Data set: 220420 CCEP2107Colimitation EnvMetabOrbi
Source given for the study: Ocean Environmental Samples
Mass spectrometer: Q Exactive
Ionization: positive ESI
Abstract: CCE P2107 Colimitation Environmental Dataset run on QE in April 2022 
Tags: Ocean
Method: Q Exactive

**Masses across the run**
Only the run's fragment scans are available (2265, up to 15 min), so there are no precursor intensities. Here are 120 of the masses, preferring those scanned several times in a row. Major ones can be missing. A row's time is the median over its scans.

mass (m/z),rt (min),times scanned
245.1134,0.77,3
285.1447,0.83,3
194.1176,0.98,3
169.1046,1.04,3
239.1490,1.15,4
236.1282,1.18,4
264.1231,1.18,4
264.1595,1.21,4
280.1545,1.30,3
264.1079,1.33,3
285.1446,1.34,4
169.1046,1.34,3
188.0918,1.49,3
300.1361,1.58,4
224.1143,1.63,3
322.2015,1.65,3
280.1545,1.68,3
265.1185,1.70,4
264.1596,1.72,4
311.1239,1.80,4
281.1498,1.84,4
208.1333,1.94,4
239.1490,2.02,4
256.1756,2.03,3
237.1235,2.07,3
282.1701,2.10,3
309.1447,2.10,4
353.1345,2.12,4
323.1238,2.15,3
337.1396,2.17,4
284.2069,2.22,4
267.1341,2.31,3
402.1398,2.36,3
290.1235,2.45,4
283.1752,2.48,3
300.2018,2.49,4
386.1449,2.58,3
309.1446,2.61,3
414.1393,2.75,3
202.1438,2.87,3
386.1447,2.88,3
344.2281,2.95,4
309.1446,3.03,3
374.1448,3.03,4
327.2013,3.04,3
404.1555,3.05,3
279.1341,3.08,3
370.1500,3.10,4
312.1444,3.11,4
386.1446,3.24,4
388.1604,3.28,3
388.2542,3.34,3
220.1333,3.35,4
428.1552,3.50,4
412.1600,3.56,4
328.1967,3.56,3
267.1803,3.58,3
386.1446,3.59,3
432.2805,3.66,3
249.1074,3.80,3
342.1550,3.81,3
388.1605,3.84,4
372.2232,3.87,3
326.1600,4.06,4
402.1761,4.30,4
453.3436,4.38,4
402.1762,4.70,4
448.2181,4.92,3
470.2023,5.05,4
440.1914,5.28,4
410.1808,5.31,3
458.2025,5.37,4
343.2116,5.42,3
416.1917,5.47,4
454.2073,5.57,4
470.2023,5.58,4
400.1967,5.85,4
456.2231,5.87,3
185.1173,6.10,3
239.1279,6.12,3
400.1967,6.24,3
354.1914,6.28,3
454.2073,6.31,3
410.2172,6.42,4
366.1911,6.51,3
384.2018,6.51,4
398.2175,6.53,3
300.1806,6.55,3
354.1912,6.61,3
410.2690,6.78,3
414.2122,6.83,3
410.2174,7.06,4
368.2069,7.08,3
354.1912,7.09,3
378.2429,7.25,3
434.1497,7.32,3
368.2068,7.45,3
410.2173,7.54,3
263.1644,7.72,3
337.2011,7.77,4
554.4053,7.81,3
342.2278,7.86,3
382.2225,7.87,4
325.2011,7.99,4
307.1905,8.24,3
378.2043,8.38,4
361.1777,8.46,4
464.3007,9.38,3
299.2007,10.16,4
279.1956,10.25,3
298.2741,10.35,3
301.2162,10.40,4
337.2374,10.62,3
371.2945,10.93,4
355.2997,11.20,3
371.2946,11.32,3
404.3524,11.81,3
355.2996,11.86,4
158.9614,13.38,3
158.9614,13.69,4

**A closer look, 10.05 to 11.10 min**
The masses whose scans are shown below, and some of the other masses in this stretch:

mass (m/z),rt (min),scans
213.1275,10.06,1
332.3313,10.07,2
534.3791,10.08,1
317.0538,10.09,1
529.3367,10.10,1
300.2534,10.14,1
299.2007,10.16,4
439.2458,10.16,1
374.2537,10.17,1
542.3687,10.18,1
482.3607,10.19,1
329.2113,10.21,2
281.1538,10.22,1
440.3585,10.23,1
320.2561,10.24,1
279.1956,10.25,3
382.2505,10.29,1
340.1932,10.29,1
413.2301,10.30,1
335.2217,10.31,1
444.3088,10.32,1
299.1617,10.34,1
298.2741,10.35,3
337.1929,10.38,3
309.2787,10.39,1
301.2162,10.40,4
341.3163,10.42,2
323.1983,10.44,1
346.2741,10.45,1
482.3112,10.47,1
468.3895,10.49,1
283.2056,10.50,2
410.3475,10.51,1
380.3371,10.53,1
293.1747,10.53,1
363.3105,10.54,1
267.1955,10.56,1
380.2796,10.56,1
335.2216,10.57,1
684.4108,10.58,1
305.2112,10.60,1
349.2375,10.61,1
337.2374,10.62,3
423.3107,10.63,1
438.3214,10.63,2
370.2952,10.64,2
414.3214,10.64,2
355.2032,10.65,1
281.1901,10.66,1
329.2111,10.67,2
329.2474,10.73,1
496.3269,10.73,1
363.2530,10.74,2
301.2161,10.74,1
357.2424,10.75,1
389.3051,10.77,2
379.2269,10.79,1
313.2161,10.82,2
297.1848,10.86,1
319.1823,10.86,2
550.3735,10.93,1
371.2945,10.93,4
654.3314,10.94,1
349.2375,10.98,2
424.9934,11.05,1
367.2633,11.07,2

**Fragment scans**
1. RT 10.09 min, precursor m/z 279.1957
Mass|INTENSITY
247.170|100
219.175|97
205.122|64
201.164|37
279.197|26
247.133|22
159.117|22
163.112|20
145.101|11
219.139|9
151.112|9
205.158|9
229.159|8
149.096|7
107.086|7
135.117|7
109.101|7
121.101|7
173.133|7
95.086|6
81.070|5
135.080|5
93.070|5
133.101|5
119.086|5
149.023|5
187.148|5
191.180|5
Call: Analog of Methyl jasmonate (CCC=CCC1C(=O)CCC1CC(=O)OC); mass difference +54.0470, +C4H6. So [M+H]+ of C17H26O3. The formula is firmer than the structure.
Peak assignments: 279.197: C17H27O3+ precursor; 247.170: C16H23O2+; 229.159: C16H21O+; 219.175: C15H23O+; 219.139: C14H19O2+; 205.158: C14H21O+; 205.122: C13H17O2+; 201.164: C15H21+; 187.148: C14H19+; 173.133: C13H17+; 163.112: C11H15O+; 159.117: C12H15+; 151.112: C10H15O+; 149.096: C10H13O+; 145.101: C11H13+; 135.117: C10H15+; 119.086: C9H11+; 109.101: C8H13+; 107.086: C8H11+; 95.086: C7H11+; 93.070: C7H9+; 81.070: C6H9+

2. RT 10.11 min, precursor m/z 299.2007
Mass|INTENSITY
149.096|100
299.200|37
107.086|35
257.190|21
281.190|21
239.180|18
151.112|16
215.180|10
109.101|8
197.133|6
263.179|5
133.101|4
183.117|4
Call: The ion is C20H27O2+.
Peak assignments: 299.200: C20H27O2+ precursor; 281.190: C20H25O+; 263.179: C20H23+; 257.190: C18H25O+; 239.180: C18H23+; 215.180: C16H23+; 197.133: C15H17+; 183.117: C14H15+; 151.112: C10H15O+; 149.096: C10H13O+; 109.101: C8H13+; 107.086: C8H11+

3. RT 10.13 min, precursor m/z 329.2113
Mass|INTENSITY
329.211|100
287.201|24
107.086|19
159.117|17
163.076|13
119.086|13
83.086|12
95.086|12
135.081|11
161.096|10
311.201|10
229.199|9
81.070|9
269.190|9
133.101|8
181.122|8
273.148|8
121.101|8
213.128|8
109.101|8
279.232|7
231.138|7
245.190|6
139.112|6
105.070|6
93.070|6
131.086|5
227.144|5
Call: The ion is C21H29O3+.
Peak assignments: 329.211: C21H29O3+ precursor; 311.201: C21H27O2+; 287.201: C19H27O2+; 273.148: C17H21O3+; 269.190: C19H25O+; 245.190: C17H25O+; 231.138: C15H19O2+; 227.144: C16H19O+; 213.128: C15H17O+; 181.122: C11H17O2+; 163.076: C10H11O2+; 161.096: C11H13O+; 159.117: C12H15+; 139.112: C9H15O+; 135.081: C9H11O+; 131.086: C10H11+; 119.086: C9H11+; 109.101: C8H13+; 107.086: C8H11+; 105.070: C8H9+; 95.086: C7H11+; 93.070: C7H9+; 83.086: C6H11+; 81.070: C6H9+

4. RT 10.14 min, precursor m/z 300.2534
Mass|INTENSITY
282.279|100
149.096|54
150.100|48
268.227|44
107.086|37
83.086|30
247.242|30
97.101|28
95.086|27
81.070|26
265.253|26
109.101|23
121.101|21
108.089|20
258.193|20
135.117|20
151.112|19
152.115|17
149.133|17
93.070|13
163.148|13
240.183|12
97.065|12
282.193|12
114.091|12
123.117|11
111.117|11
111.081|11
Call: The ion is C17H34NO3+.
Peak assignments: 268.227: C16H30NO2+; 163.148: C12H19+; 151.112: C10H15O+; 149.133: C11H17+; 149.096: C10H13O+; 135.117: C10H15+; 123.117: C9H15+; 114.091: C6H12NO+; 111.117: C8H15+; 111.081: C7H11O+; 109.101: C8H13+; 107.086: C8H11+; 97.101: C7H13+; 97.065: C6H9O+; 95.086: C7H11+; 93.070: C7H9+; 83.086: C6H11+; 81.070: C6H9+

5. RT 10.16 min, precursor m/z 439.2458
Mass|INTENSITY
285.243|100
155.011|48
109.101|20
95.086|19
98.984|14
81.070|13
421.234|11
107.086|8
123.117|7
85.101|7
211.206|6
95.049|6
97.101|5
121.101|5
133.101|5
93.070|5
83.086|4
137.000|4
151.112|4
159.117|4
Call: Likely the lipid LPG 14:0 (C20H41O9P, [M+H-H2O]+).
Peak assignments: 285.243: C17H33O3+; 211.206: C14H27O+; 159.117: C12H15+; 155.011: C3H8O5P+; 151.112: C10H15O+; 137.000: C3H6O4P+; 123.117: C9H15+; 109.101: C8H13+; 107.086: C8H11+; 98.984: H4O4P+; 97.101: C7H13+; 95.086: C7H11+; 95.049: C6H7O+; 93.070: C7H9+; 85.101: C6H13+; 83.086: C6H11+; 81.070: C6H9+

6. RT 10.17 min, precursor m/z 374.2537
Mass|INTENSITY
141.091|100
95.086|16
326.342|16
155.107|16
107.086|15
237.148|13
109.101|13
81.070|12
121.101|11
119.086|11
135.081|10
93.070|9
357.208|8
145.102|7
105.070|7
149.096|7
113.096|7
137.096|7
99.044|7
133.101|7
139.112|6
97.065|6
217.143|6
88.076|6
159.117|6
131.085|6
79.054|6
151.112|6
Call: Best ion formula, uncertain: C19H36NO6+.
Peak assignments: 217.143: C11H21O4+; 159.117: C12H15+; 155.107: C9H15O2+; 151.112: C10H15O+; 149.096: C10H13O+; 145.102: C11H13+; 141.091: C8H13O2+; 139.112: C9H15O+; 137.096: C9H13O+; 135.081: C9H11O+; 131.085: C10H11+; 119.086: C9H11+; 113.096: C7H13O+; 109.101: C8H13+; 107.086: C8H11+; 105.070: C8H9+; 99.044: C5H7O2+; 97.065: C6H9O+; 95.086: C7H11+; 93.070: C7H9+; 81.070: C6H9+; 79.054: C6H7+

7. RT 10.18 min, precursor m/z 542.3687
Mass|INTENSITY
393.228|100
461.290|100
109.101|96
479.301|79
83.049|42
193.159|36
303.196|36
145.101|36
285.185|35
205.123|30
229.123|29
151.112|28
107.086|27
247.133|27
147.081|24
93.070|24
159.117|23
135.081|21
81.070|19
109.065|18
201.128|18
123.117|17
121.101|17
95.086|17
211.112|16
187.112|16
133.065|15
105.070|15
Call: C29H52NO8+; most likely C29H48O8 as [M+NH4]+. No structure assigned.
Peak assignments: 479.301: C27H43O7+; 461.290: C27H41O6+; 285.185: C19H25O2+; 247.133: C15H19O3+; 229.123: C15H17O2+; 211.112: C15H15O+; 205.123: C13H17O2+; 201.128: C14H17O+; 193.159: C13H21O+; 187.112: C13H15O+; 159.117: C12H15+; 151.112: C10H15O+; 147.081: C10H11O+; 145.101: C11H13+; 135.081: C9H11O+; 133.065: C9H9O+; 123.117: C9H15+; 109.101: C8H13+; 109.065: C7H9O+; 107.086: C8H11+; 105.070: C8H9+; 95.086: C7H11+; 93.070: C7H9+; 83.049: C5H7O+; 81.070: C6H9+

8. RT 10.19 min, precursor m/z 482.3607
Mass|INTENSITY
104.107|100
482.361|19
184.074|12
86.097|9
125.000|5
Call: Likely the lipid LPC O-16:0 (C24H52NO6P, [M+H]+).
Peak assignments: 482.361: C24H53NO6P+ precursor; 184.074: C5H15NO4P+; 125.000: C2H6O4P+; 104.107: C5H14NO+; 86.097: C5H12N+

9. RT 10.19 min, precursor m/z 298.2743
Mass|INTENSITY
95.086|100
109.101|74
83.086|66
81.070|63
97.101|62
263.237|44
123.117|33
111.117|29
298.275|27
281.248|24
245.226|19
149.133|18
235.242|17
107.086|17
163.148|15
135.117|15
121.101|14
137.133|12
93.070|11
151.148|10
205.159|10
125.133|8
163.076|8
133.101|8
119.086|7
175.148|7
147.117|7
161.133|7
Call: The ion is C18H36NO2+. Likely class: Fatty Acyls.
Peak assignments: 298.275: C18H36NO2+ precursor; 281.248: C18H33O2+; 263.237: C18H31O+; 245.226: C18H29+; 235.242: C17H31+; 163.148: C12H19+; 161.133: C12H17+; 151.148: C11H19+; 149.133: C11H17+; 147.117: C11H15+; 137.133: C10H17+; 135.117: C10H15+; 125.133: C9H17+; 123.117: C9H15+; 119.086: C9H11+; 111.117: C8H15+; 109.101: C8H13+; 107.086: C8H11+; 97.101: C7H13+; 95.086: C7H11+; 93.070: C7H9+; 83.086: C6H11+; 81.070: C6H9+

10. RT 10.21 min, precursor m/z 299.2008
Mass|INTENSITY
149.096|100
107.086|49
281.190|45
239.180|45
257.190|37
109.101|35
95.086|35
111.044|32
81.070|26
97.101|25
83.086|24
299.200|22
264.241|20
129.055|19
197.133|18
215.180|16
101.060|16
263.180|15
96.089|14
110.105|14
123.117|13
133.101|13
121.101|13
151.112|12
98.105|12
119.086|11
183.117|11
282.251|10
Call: The ion is C20H27O2+.
Peak assignments: 299.200: C20H27O2+ precursor; 281.190: C20H25O+; 263.180: C20H23+; 257.190: C18H25O+; 239.180: C18H23+; 215.180: C16H23+; 197.133: C15H17+; 183.117: C14H15+; 151.112: C10H15O+; 149.096: C10H13O+; 123.117: C9H15+; 119.086: C9H11+; 111.044: C6H7O2+; 109.101: C8H13+; 107.086: C8H11+; 101.060: C5H9O2+; 97.101: C7H13+; 95.086: C7H11+; 83.086: C6H11+; 81.070: C6H9+

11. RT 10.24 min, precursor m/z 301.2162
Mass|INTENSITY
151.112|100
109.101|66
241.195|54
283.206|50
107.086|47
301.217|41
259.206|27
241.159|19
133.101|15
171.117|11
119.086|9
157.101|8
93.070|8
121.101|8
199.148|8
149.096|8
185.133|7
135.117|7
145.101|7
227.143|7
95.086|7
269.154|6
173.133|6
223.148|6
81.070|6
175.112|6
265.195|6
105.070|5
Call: The ion is C20H29O2+.
Peak assignments: 301.217: C20H29O2+ precursor; 283.206: C20H27O+; 265.195: C20H25+; 259.206: C18H27O+; 241.195: C18H25+; 241.159: C17H21O+; 227.143: C16H19O+; 223.148: C17H19+; 199.148: C15H19+; 185.133: C14H17+; 175.112: C12H15O+; 173.133: C13H17+; 171.117: C13H15+; 157.101: C12H13+; 151.112: C10H15O+; 149.096: C10H13O+; 145.101: C11H13+; 135.117: C10H15+; 119.086: C9H11+; 109.101: C8H13+; 107.086: C8H11+; 105.070: C8H9+; 95.086: C7H11+; 93.070: C7H9+; 81.070: C6H9+

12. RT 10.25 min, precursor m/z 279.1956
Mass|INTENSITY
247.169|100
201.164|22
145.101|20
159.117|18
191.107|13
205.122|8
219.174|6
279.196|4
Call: The ion is C17H27O3+.
Peak assignments: 279.196: C17H27O3+ precursor; 247.169: C16H23O2+; 219.174: C15H23O+; 205.122: C13H17O2+; 201.164: C15H21+; 191.107: C12H15O2+; 159.117: C12H15+; 145.101: C11H13+

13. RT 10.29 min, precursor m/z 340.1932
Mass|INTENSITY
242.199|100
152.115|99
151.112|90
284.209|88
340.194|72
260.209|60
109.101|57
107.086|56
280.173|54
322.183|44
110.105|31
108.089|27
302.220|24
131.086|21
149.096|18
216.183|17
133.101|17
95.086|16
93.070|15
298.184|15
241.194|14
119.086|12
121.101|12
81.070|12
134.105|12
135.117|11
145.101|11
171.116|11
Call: Neutral losses: H2O to 322.183, C2H4O2 to 280.173. Fragments with one fitting formula: 151.112 C10H15O+, 149.096 C10H13O+, 145.101 C11H13+, 135.117 C10H15+, 131.086 C10H11+, 119.086 C9H11+, 109.101 C8H13+, 107.086 C8H11+, 95.086 C7H11+, 93.070 C7H9+, 81.070 C6H9+. No confident formula. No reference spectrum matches.

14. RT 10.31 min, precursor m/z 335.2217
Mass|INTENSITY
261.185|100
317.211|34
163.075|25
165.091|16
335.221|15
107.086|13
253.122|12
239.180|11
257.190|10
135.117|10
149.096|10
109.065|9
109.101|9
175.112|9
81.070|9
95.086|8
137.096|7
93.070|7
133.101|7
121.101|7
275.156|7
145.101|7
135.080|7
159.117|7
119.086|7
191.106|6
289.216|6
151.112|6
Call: The ion is C20H31O4+.
Peak assignments: 335.221: C20H31O4+ precursor; 317.211: C20H29O3+; 289.216: C19H29O2+; 261.185: C17H25O2+; 257.190: C18H25O+; 239.180: C18H23+; 191.106: C12H15O2+; 175.112: C12H15O+; 165.091: C10H13O2+; 163.075: C10H11O2+; 159.117: C12H15+; 151.112: C10H15O+; 149.096: C10H13O+; 145.101: C11H13+; 137.096: C9H13O+; 135.117: C10H15+; 135.080: C9H11O+; 119.086: C9H11+; 109.101: C8H13+; 109.065: C7H9O+; 107.086: C8H11+; 95.086: C7H11+; 93.070: C7H9+; 81.070: C6H9+

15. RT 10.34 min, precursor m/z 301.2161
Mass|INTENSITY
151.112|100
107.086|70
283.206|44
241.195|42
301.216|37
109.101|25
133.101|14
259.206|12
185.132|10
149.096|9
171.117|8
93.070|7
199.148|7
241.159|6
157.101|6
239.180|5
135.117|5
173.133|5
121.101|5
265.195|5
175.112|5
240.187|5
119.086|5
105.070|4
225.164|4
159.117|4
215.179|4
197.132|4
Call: The ion is C20H29O2+.
Peak assignments: 301.216: C20H29O2+ precursor; 283.206: C20H27O+; 265.195: C20H25+; 259.206: C18H27O+; 241.195: C18H25+; 241.159: C17H21O+; 239.180: C18H23+; 225.164: C17H21+; 215.179: C16H23+; 199.148: C15H19+; 197.132: C15H17+; 185.132: C14H17+; 175.112: C12H15O+; 173.133: C13H17+; 171.117: C13H15+; 159.117: C12H15+; 157.101: C12H13+; 151.112: C10H15O+; 149.096: C10H13O+; 135.117: C10H15+; 119.086: C9H11+; 109.101: C8H13+; 107.086: C8H11+; 105.070: C8H9+; 93.070: C7H9+

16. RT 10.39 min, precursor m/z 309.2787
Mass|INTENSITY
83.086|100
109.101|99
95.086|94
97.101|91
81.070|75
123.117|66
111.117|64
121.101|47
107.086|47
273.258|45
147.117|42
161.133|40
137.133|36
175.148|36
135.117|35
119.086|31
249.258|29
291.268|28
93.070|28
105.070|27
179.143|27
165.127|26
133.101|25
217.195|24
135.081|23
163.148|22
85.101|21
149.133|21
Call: The ion is C20H37O2+.
Peak assignments: 291.268: C20H35O+; 273.258: C20H33+; 249.258: C18H33+; 179.143: C12H19O+; 165.127: C11H17O+; 163.148: C12H19+; 161.133: C12H17+; 149.133: C11H17+; 147.117: C11H15+; 137.133: C10H17+; 135.117: C10H15+; 135.081: C9H11O+; 123.117: C9H15+; 119.086: C9H11+; 111.117: C8H15+; 109.101: C8H13+; 107.086: C8H11+; 105.070: C8H9+; 97.101: C7H13+; 95.086: C7H11+; 93.070: C7H9+; 85.101: C6H13+; 83.086: C6H11+; 81.070: C6H9+

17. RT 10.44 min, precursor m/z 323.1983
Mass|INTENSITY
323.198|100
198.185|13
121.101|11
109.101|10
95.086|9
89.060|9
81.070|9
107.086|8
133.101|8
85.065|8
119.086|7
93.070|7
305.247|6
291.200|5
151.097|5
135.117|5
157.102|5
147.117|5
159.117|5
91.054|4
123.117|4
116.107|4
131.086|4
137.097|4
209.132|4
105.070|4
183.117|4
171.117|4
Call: Fragments with one fitting formula: 171.117 C13H15+, 157.102 C12H13+, 151.097 C6H15O4+, 147.117 C11H15+, 135.117 C10H15+, 131.086 C10H11+, 123.117 C9H15+, 119.086 C9H11+, 116.107 C6H14NO+, 109.101 C8H13+, 107.086 C8H11+, 105.070 C8H9+, 95.086 C7H11+, 93.070 C7H9+, 91.054 C7H7+, 89.060 C4H9O2+, 85.065 C5H9O+, 81.070 C6H9+. Possible markers: 91.054 (benzyl or tropylium), 89.060 (polyethylene glycol unit). No confident formula. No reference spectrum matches.

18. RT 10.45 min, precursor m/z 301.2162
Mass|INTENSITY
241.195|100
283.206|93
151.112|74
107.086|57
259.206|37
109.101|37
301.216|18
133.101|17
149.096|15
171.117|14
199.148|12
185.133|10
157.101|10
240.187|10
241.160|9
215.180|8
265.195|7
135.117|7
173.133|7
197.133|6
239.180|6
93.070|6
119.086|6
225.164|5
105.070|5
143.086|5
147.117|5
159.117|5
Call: The ion is C20H29O2+.
Peak assignments: 301.216: C20H29O2+ precursor; 283.206: C20H27O+; 265.195: C20H25+; 259.206: C18H27O+; 241.195: C18H25+; 239.180: C18H23+; 225.164: C17H21+; 215.180: C16H23+; 199.148: C15H19+; 197.133: C15H17+; 185.133: C14H17+; 173.133: C13H17+; 171.117: C13H15+; 159.117: C12H15+; 157.101: C12H13+; 151.112: C10H15O+; 149.096: C10H13O+; 147.117: C11H15+; 143.086: C11H11+; 135.117: C10H15+; 119.086: C9H11+; 109.101: C8H13+; 107.086: C8H11+; 105.070: C8H9+; 93.070: C7H9+

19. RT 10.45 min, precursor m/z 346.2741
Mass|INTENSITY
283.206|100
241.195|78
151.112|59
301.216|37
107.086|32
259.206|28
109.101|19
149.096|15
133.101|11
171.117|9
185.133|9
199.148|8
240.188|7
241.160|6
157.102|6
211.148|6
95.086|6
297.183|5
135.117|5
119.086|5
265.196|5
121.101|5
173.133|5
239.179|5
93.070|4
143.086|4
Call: The ion is C22H36NO2+.
Peak assignments: 301.216: C20H29O2+; 283.206: C20H27O+; 265.196: C20H25+; 259.206: C18H27O+; 241.195: C18H25+; 199.148: C15H19+; 185.133: C14H17+; 173.133: C13H17+; 171.117: C13H15+; 157.102: C12H13+; 151.112: C10H15O+; 149.096: C10H13O+; 143.086: C11H11+; 135.117: C10H15+; 119.086: C9H11+; 109.101: C8H13+; 107.086: C8H11+; 95.086: C7H11+; 93.070: C7H9+

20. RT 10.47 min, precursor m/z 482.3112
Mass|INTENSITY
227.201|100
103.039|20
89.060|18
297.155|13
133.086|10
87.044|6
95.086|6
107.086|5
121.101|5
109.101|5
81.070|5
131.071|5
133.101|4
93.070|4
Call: Best ion formula, uncertain: C26H44NO7+.
Peak assignments: 227.201: C14H27O2+; 131.071: C6H11O3+; 109.101: C8H13+; 107.086: C8H11+; 103.039: C4H7O3+; 95.086: C7H11+; 93.070: C7H9+; 87.044: C4H7O2+; 81.070: C6H9+

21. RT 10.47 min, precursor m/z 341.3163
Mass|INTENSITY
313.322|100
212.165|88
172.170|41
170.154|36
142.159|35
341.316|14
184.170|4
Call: The ion is C20H41N2O2+.
Peak assignments: 341.316: C20H41N2O2+ precursor; 313.322: C19H41N2O+; 212.165: C12H22NO2+; 184.170: C11H22NO+; 172.170: C10H22NO+; 170.154: C10H20NO+; 142.159: C9H20N+

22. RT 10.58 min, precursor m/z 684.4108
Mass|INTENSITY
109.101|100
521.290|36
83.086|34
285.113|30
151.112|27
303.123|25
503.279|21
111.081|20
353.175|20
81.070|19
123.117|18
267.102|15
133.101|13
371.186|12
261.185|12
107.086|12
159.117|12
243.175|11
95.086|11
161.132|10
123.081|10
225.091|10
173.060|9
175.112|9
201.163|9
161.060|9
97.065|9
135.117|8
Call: C39H58NO9+; most likely C39H54O9 as [M+NH4]+. No structure assigned.
Peak assignments: 521.290: C32H41O6+; 371.186: C22H27O5+; 353.175: C22H25O4+; 303.123: C17H19O5+; 285.113: C17H17O4+; 267.102: C17H15O3+; 261.185: C17H25O2+; 243.175: C17H23O+; 225.091: C15H13O2+; 201.163: C15H21+; 175.112: C12H15O+; 173.060: C11H9O2+; 161.132: C12H17+; 161.060: C10H9O2+; 159.117: C12H15+; 151.112: C10H15O+; 135.117: C10H15+; 123.117: C9H15+; 123.081: C8H11O+; 111.081: C7H11O+; 109.101: C8H13+; 107.086: C8H11+; 97.065: C6H9O+; 95.086: C7H11+; 83.086: C6H11+; 81.070: C6H9+

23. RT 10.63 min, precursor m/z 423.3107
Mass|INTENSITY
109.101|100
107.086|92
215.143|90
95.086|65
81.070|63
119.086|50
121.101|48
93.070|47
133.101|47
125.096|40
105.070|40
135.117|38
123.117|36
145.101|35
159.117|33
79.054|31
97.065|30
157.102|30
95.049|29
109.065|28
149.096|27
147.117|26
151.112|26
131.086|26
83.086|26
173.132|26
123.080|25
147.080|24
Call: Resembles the [M+H]+ spectrum of Radiclonic acid (CCC(C)CC(C)CC(CO)CC(C)C=C(C)C=C(CC(C)C(=O)O)C(=O)O, m/z 397.2949); the precursor differs by +C2H2. Formula C25H42O5, [M+H]+. The link is tentative.
Peak assignments: 173.132: C13H17+; 159.117: C12H15+; 157.102: C12H13+; 149.096: C10H13O+; 147.117: C11H15+; 147.080: C10H11O+; 145.101: C11H13+; 135.117: C10H15+; 131.086: C10H11+; 123.117: C9H15+; 119.086: C9H11+; 109.101: C8H13+; 109.065: C7H9O+; 107.086: C8H11+; 105.070: C8H9+; 95.086: C7H11+; 95.049: C6H7O+; 93.070: C7H9+; 83.086: C6H11+; 81.070: C6H9+; 79.054: C6H7+

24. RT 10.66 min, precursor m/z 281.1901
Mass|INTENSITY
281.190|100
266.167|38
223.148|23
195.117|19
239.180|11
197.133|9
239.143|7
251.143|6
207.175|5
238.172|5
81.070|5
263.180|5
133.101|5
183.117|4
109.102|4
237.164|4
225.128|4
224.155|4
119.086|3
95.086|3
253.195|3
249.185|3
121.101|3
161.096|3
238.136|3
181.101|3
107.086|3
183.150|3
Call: The ion is C20H25O+.
Peak assignments: 281.190: C20H25O+ precursor; 266.167: C19H22O+•; 263.180: C20H23+; 253.195: C19H25+; 251.143: C18H19O+; 239.180: C18H23+; 239.143: C17H19O+; 238.172: C18H22+•; 237.164: C18H21+; 225.128: C16H17O+; 223.148: C17H19+; 197.133: C15H17+; 195.117: C15H15+; 183.117: C14H15+; 181.101: C14H13+; 161.096: C11H13O+; 119.086: C9H11+; 109.102: C8H13+; 107.086: C8H11+; 95.086: C7H11+; 81.070: C6H9+

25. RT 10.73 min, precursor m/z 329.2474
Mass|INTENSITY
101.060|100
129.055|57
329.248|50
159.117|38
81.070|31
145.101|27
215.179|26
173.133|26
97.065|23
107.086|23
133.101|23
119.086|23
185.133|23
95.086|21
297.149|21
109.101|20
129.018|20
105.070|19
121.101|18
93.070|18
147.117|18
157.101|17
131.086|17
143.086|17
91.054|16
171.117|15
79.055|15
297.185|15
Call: The ion is C22H33O2+.
Peak assignments: 329.248: C22H33O2+ precursor; 215.179: C16H23+; 185.133: C14H17+; 173.133: C13H17+; 171.117: C13H15+; 159.117: C12H15+; 157.101: C12H13+; 147.117: C11H15+; 145.101: C11H13+; 143.086: C11H11+; 131.086: C10H11+; 119.086: C9H11+; 109.101: C8H13+; 107.086: C8H11+; 105.070: C8H9+; 101.060: C5H9O2+; 97.065: C6H9O+; 95.086: C7H11+; 93.070: C7H9+; 91.054: C7H7+; 81.070: C6H9+; 79.055: C6H7+

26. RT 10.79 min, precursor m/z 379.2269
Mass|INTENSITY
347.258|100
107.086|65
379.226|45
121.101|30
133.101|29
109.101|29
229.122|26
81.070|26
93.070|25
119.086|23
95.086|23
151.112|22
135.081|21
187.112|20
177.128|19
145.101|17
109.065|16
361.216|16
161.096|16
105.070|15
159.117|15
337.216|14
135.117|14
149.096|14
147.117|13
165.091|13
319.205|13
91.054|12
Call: Best ion formula, uncertain: C25H31O3+.
Peak assignments: 379.226: C25H31O3+ precursor; 361.216: C25H29O2+; 337.216: C23H29O2+; 319.205: C23H27O+; 229.122: C15H17O2+; 187.112: C13H15O+; 177.128: C12H17O+; 165.091: C10H13O2+; 161.096: C11H13O+; 159.117: C12H15+; 151.112: C10H15O+; 149.096: C10H13O+; 147.117: C11H15+; 145.101: C11H13+; 135.117: C10H15+; 135.081: C9H11O+; 119.086: C9H11+; 109.101: C8H13+; 109.065: C7H9O+; 107.086: C8H11+; 105.070: C8H9+; 95.086: C7H11+; 93.070: C7H9+; 91.054: C7H7+; 81.070: C6H9+

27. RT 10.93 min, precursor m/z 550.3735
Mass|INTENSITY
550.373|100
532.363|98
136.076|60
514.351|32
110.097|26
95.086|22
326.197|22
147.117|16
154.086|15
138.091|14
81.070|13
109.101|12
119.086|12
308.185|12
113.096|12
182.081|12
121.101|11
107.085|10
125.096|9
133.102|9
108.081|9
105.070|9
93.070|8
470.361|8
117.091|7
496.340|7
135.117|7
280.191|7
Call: Best ion formula, uncertain: C31H52NO7+.
Peak assignments: 550.373: C31H52NO7+ precursor; 532.363: C31H50NO6+; 326.197: C17H28NO5+; 308.185: C17H26NO4+; 280.191: C16H26NO3+; 182.081: C9H12NO3+; 154.086: C8H12NO2+; 147.117: C11H15+; 138.091: C8H12NO+; 136.076: C8H10NO+; 135.117: C10H15+; 125.096: C8H13O+; 119.086: C9H11+; 117.091: C6H13O2+; 113.096: C7H13O+; 110.097: C7H12N+; 109.101: C8H13+; 108.081: C7H10N+; 107.085: C8H11+; 105.070: C8H9+; 95.086: C7H11+; 93.070: C7H9+; 81.070: C6H9+

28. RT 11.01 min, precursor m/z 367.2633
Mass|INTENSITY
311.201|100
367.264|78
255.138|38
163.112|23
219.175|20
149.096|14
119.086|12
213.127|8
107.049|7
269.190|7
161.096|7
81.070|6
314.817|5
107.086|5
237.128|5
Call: The ion is C25H35O2+.
Peak assignments: 367.264: C25H35O2+ precursor; 311.201: C21H27O2+; 269.190: C19H25O+; 255.138: C17H19O2+; 237.128: C17H17O+; 219.175: C15H23O+; 213.127: C15H17O+; 163.112: C11H15O+; 161.096: C11H13O+; 149.096: C10H13O+; 119.086: C9H11+; 107.086: C8H11+; 107.049: C7H7O+; 81.070: C6H9+

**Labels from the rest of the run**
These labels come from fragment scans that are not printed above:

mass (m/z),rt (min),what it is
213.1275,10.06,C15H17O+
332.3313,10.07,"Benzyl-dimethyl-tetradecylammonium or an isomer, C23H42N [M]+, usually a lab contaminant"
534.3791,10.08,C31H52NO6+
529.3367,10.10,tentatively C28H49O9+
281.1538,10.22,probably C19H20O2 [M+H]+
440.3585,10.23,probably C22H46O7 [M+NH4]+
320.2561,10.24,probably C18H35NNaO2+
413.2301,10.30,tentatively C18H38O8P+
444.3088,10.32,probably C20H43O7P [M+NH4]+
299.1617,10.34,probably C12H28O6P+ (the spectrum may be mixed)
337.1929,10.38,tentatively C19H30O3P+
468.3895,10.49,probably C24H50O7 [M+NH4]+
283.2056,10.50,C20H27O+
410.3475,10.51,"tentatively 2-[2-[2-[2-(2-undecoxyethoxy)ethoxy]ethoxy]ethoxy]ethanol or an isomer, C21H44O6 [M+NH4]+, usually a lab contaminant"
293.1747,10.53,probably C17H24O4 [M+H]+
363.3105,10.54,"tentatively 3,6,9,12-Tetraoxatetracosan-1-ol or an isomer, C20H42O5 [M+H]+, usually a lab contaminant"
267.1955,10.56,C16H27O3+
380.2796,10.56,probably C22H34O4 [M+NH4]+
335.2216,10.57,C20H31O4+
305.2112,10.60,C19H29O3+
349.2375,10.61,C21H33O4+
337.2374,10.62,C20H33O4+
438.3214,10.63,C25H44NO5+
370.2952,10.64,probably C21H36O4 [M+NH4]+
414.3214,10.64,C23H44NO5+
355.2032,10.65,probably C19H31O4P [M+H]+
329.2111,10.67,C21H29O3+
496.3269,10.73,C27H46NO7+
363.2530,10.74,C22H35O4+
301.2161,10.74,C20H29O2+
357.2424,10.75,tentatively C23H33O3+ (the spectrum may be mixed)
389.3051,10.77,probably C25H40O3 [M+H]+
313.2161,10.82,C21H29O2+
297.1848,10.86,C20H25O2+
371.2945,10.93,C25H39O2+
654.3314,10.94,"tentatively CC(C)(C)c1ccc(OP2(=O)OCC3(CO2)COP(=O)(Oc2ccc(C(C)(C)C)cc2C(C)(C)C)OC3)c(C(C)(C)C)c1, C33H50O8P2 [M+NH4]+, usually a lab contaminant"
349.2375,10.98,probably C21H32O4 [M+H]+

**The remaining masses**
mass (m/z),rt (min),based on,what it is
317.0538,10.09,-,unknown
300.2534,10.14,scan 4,C17H34NO3+
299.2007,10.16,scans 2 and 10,C20H27O2+
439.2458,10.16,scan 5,"likely LPG 14:0, C20H41O9P [M+H-H2O]+"
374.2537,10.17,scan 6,tentatively C19H36NO6+
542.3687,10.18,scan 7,probably C29H48O8 [M+NH4]+
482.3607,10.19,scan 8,"likely LPC O-16:0, C24H52NO6P [M+H]+"
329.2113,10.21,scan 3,C21H29O3+
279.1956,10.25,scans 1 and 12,probably C17H26O3 [M+H]+
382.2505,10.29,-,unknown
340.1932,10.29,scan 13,unknown
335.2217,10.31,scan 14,C20H31O4+
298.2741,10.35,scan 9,C18H36NO2+
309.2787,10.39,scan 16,C20H37O2+
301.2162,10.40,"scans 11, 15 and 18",C20H29O2+
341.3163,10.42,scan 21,C20H41N2O2+
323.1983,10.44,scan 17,unknown
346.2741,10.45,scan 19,C22H36NO2+
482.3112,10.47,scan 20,tentatively C26H44NO7+
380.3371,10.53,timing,"probably [M+NH4]+ of the molecule that gives 363.3105 (tentatively 3,6,9,12-Tetraoxatetracosan-1-ol or an isomer), usually a lab contaminant"
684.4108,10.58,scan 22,probably C39H54O9 [M+NH4]+
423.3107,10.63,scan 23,probably C25H42O5 [M+H]+
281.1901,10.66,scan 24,C20H25O+
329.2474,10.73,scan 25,C22H33O2+
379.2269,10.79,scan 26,tentatively C25H31O3+
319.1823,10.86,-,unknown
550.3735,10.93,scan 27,tentatively C31H52NO7+
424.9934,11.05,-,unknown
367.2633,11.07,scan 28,C25H35O2+

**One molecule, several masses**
- At 10.54 min, 2 masses probably come from one molecule, tentatively 3,6,9,12-Tetraoxatetracosan-1-ol or an isomer (C20H42O5), usually a lab contaminant: 363.3105 [M+H]+ and 380.3371 [M+NH4]+.